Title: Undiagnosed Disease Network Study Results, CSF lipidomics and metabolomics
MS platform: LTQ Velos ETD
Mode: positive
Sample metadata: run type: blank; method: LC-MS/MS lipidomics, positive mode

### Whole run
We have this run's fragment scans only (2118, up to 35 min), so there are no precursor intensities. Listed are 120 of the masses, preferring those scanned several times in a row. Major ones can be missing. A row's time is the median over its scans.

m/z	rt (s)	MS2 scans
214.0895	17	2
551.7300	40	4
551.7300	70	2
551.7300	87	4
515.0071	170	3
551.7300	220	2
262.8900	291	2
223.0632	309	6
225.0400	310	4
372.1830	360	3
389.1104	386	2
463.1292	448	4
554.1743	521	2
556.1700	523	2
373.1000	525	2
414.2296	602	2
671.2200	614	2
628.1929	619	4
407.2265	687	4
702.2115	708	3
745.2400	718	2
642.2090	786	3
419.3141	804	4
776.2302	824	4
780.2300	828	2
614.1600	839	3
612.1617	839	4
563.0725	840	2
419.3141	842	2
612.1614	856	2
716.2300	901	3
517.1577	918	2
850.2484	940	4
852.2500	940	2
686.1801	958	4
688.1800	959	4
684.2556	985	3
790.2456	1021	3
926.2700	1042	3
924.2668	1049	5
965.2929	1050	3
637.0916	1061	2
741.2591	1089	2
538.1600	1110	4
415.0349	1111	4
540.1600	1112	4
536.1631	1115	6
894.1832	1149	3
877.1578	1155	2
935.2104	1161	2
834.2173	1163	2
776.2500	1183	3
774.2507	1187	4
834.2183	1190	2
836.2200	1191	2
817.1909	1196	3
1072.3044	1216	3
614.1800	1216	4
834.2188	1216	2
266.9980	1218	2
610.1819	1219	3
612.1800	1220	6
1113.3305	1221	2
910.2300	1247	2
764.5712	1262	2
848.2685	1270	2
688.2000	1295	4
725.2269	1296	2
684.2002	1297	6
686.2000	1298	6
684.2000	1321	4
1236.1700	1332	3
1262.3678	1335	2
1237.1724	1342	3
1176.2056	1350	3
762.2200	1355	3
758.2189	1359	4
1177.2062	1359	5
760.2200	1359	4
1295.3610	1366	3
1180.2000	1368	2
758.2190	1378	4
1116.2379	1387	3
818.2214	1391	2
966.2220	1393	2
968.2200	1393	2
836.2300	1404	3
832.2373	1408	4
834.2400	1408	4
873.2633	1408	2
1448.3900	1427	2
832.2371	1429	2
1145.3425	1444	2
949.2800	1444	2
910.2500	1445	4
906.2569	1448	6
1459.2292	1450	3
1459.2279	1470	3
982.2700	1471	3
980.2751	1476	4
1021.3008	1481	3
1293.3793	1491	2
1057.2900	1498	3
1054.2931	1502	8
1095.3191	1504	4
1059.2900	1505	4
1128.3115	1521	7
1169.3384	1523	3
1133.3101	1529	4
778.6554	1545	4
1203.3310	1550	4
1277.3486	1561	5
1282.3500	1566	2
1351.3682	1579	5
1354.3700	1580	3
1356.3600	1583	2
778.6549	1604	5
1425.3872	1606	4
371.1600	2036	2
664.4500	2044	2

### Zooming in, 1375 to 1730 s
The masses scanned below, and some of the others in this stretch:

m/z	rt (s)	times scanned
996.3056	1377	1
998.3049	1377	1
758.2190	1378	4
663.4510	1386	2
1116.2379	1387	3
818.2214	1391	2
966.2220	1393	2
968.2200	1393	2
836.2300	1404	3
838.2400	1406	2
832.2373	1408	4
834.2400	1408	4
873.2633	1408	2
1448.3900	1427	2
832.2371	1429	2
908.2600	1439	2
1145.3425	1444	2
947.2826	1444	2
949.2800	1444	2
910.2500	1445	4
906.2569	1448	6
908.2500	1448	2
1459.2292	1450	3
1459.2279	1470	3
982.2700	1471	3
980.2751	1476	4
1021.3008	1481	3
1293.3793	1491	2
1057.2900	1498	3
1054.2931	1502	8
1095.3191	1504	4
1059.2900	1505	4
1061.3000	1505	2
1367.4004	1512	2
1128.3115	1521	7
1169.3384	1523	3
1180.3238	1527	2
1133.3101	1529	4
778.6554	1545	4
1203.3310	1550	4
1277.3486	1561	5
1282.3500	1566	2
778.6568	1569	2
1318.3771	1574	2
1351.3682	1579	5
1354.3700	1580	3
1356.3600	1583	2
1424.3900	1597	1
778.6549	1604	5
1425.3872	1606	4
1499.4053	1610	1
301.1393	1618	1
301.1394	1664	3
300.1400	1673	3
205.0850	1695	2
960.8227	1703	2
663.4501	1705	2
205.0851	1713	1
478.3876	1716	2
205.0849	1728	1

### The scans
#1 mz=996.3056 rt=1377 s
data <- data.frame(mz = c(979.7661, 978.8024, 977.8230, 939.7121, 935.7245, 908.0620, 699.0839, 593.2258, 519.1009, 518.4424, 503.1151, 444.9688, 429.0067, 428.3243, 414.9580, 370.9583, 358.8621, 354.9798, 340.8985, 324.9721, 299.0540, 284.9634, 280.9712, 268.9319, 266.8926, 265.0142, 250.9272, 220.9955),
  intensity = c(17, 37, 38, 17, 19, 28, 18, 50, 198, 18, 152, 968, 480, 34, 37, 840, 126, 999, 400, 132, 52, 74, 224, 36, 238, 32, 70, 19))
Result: Reads as siloxane background ion. This scan alone may not settle the call. Confidence 0.93.

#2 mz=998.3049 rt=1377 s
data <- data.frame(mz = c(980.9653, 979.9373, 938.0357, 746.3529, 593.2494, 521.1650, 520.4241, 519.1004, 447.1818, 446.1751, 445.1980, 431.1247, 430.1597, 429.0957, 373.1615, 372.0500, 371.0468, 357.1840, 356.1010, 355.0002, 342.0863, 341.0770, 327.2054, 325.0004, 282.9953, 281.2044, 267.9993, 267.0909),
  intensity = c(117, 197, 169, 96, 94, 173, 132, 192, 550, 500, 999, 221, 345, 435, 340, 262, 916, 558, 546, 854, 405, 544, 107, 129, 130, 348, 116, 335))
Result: Reads as siloxane background ion. This scan alone may not settle the call. Confidence 0.89.

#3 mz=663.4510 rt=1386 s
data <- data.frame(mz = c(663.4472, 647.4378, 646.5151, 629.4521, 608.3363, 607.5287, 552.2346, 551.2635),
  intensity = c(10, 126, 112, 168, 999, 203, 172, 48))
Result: The ion is C42H64O4P+. This scan alone may not settle the call. Some main peaks are unassigned, so the spectrum may be mixed.

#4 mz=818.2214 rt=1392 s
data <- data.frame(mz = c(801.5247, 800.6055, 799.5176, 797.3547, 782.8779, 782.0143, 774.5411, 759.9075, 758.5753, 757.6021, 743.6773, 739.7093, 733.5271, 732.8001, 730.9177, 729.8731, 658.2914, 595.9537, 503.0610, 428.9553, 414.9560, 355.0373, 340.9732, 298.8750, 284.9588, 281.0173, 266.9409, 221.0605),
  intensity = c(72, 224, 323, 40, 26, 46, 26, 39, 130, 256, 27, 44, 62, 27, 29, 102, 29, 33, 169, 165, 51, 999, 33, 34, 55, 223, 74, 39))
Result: Reads as siloxane background ion. This scan alone may not settle the call. Confidence 0.93.

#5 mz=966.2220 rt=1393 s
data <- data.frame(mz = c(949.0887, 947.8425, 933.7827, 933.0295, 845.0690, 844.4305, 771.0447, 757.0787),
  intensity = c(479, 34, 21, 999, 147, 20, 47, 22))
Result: Reads as siloxane background ion. This scan alone may not settle the call. Confidence 0.93.

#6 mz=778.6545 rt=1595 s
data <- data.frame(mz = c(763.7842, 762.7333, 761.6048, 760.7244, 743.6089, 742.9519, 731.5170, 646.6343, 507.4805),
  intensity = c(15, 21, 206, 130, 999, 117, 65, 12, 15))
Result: Tentative composition C47H88NO7+. This scan alone may not settle the call.

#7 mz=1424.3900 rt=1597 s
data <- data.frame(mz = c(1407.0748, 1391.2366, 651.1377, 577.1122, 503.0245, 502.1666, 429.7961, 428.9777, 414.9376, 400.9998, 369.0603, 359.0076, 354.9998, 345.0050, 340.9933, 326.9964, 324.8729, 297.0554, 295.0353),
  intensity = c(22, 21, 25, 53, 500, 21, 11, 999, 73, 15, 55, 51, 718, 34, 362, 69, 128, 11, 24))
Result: Reads as siloxane background ion. This scan alone may not settle the call. Confidence 0.93.

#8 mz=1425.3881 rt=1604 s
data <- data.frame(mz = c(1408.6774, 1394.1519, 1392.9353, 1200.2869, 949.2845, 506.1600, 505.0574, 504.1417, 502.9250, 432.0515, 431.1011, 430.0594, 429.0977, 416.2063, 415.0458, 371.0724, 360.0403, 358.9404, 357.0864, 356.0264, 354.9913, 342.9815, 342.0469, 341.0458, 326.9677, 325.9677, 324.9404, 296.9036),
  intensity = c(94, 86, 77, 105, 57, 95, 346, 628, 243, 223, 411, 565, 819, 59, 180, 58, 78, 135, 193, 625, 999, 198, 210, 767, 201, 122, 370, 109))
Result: Reads as siloxane background ion. This scan alone may not settle the call. Confidence 0.90.

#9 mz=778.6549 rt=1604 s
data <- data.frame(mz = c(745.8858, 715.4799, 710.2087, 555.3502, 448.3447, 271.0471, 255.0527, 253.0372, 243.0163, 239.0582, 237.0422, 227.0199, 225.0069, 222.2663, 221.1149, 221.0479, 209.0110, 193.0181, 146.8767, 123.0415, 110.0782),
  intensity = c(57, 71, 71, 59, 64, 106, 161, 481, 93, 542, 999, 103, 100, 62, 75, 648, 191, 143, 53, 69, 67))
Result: Tentative composition C47H88NO7+. This scan alone may not settle the call.

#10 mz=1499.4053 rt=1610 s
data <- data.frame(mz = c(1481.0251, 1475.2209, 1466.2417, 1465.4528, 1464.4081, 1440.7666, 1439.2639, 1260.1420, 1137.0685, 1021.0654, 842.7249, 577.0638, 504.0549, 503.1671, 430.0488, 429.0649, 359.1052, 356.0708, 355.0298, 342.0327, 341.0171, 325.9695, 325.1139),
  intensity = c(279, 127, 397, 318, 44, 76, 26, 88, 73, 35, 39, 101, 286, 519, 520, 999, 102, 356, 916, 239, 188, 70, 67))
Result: Reads as siloxane background ion. This scan alone may not settle the call. Confidence 0.93.

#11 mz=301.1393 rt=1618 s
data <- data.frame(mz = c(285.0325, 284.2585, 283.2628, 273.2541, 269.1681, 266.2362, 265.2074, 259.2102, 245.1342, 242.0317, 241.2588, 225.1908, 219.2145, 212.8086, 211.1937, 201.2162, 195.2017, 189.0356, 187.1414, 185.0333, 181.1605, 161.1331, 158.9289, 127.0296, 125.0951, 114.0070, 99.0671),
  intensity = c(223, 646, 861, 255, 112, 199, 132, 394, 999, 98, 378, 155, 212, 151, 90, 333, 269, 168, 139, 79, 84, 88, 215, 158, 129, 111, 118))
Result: Tentative composition C16H22NaO4+. This scan alone may not settle the call.

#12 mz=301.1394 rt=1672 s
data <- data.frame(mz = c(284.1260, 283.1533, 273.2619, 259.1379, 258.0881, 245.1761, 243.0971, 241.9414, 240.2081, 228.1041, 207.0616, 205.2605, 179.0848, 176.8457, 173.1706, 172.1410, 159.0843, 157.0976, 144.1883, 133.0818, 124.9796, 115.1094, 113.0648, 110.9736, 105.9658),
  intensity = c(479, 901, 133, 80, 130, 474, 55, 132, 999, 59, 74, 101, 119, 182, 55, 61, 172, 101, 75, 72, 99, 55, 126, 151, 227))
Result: Tentative composition C16H22NaO4+. This scan alone may not settle the call.

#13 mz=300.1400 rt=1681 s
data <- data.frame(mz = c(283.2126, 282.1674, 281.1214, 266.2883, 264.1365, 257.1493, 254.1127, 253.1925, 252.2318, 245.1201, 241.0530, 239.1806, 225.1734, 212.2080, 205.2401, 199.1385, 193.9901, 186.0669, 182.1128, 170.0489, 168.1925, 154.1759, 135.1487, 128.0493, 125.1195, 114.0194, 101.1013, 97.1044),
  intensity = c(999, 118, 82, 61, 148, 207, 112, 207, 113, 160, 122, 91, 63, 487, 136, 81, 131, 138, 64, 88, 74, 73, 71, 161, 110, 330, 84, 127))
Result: Small ions: 128.0493 C9H6N+, 114.0194 C4H4NO3+. Formula: undetermined. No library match.

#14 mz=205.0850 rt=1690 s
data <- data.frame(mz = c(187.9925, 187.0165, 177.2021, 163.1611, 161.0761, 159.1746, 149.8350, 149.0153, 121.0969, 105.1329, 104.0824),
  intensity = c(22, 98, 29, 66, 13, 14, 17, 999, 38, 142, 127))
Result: Tentative composition C12H13O3+. This scan alone may not settle the call. Some main peaks are unassigned, so the spectrum may be mixed.

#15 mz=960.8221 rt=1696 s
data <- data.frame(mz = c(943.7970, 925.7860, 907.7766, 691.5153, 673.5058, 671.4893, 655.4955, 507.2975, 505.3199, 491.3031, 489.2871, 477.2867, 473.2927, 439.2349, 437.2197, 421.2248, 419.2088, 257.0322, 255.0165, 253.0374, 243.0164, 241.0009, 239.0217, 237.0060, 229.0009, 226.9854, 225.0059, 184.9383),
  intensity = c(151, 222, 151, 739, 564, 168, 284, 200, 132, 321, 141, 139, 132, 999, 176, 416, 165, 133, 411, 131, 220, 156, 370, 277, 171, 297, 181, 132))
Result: Mass differences fit NH3 to 943.7970, H2O + NH3 to 925.7860. Formula: undetermined. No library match.

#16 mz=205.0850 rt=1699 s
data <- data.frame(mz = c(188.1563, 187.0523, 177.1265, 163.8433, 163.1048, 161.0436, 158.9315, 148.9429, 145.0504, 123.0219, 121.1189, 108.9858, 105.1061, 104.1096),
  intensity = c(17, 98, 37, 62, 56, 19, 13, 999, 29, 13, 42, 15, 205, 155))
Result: Tentative composition C12H13O3+. This scan alone may not settle the call. Some main peaks are unassigned, so the spectrum may be mixed.

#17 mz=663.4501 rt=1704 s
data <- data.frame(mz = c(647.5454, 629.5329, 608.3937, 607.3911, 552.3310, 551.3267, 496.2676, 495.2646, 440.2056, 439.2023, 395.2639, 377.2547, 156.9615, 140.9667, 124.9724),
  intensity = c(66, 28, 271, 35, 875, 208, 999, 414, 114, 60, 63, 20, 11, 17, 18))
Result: [M+H]+ of C42H63O4P, probably Tris(2,4-di-tert-butylphenyl)phosphate, CC(C)(C)c1ccc(OP(=O)(Oc2ccc(C(C)(C)C)cc2C(C)(C)C)Oc2ccc(C(C)(C)C)cc2C(C)(C)C)c(C(C)(C)C)c1.

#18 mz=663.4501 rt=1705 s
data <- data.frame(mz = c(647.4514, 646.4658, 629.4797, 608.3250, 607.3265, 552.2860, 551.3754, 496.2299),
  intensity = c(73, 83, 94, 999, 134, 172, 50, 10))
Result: The ion is C42H64O4P+. This scan alone may not settle the call. Some main peaks are unassigned, so the spectrum may be mixed.

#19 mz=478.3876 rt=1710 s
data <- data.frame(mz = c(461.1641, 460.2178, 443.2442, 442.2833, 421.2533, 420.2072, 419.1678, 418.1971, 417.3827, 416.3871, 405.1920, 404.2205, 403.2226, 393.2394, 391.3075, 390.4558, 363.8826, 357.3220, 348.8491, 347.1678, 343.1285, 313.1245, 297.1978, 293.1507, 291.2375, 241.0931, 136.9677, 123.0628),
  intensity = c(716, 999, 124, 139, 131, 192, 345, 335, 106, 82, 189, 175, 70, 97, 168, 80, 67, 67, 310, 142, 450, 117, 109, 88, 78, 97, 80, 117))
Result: Tentative composition C29H52NO4+. This scan alone may not settle the call. Some main peaks are unassigned, so the spectrum may be mixed.

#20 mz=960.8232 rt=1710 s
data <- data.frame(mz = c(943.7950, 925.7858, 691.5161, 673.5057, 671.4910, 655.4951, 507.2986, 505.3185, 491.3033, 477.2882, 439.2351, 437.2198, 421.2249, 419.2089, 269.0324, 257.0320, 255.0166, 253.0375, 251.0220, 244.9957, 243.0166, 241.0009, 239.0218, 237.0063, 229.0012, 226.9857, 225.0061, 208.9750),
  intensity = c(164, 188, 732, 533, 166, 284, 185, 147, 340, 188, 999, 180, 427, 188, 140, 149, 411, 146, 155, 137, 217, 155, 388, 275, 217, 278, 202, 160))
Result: Mass differences fit NH3 to 943.7950, H2O + NH3 to 925.7858. Formula: undetermined. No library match.

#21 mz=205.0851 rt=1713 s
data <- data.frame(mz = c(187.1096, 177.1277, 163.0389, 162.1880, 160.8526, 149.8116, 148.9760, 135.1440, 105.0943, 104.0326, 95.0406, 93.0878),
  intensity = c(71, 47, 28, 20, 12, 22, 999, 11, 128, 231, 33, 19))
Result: Tentative composition C12H13O3+. This scan alone may not settle the call. Some main peaks are unassigned, so the spectrum may be mixed.

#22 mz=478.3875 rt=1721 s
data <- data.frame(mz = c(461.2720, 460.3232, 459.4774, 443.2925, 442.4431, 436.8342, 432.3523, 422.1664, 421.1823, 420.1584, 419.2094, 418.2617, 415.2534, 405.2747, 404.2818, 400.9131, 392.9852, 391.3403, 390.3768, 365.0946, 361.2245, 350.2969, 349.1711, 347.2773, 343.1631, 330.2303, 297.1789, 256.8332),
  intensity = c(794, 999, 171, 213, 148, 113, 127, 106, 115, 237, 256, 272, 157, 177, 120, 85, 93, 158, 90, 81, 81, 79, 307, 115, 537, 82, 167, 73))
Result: Tentative composition C29H52NO4+. This scan alone may not settle the call. Some main peaks are unassigned, so the spectrum may be mixed.

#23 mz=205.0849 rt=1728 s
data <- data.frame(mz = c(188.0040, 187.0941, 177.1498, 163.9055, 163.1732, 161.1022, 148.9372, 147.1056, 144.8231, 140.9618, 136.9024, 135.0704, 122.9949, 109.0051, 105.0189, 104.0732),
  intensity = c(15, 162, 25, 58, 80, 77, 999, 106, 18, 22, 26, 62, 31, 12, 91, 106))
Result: Tentative composition C12H13O3+. This scan alone may not settle the call. Some main peaks are unassigned, so the spectrum may be mixed.

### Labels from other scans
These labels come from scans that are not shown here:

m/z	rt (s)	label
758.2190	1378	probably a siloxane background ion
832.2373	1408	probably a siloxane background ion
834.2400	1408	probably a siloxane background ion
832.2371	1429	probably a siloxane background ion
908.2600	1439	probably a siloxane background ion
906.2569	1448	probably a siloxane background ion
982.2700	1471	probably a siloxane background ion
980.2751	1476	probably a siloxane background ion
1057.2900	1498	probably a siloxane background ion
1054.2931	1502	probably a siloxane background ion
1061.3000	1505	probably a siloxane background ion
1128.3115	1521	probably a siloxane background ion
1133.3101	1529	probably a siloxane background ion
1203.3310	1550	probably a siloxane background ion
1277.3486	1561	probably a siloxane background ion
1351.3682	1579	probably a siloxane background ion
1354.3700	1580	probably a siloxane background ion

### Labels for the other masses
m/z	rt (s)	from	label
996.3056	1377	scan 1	probably a siloxane background ion
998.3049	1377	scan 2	probably a siloxane background ion
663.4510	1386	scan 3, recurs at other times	probably C42H64O4P+ (the spectrum may be mixed) (perhaps background, or a peak's tail)
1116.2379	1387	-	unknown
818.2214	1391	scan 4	probably a siloxane background ion
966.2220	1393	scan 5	probably a siloxane background ion
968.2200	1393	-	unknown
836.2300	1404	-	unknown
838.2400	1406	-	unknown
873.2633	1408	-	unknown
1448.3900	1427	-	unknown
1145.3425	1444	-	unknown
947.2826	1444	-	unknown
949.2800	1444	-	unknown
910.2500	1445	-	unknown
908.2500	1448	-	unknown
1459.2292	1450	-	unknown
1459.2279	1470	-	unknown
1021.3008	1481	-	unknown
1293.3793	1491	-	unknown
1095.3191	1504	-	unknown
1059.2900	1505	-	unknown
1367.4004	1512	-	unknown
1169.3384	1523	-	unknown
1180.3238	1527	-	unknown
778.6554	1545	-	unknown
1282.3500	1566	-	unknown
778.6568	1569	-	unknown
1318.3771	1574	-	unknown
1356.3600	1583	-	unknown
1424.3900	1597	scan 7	probably a siloxane background ion
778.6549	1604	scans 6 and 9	tentatively C47H88NO7+
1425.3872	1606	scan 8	probably a siloxane background ion
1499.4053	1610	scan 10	probably a siloxane background ion
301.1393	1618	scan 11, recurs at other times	tentatively C16H22NaO4+ (perhaps background, or a peak's tail)
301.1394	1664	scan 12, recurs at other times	tentatively C16H22NaO4+ (perhaps background, or a peak's tail)
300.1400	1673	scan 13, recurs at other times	unknown (perhaps background, or a peak's tail)
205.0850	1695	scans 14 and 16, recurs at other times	tentatively C12H13O3+ (the spectrum may be mixed) (perhaps background, or a peak's tail)
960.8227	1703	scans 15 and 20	unknown
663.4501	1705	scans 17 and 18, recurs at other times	likely Tris(2,4-di-tert-butylphenyl)phosphate, C42H63O4P [M+H]+, usually a lab contaminant (perhaps background, or a peak's tail)
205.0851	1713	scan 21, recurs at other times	tentatively C12H13O3+ (the spectrum may be mixed) (perhaps background, or a peak's tail)
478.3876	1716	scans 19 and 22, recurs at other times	tentatively C29H52NO4+ (the spectrum may be mixed) (perhaps background, or a peak's tail)
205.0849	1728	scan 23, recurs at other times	tentatively C12H13O3+ (the spectrum may be mixed) (perhaps background, or a peak's tail)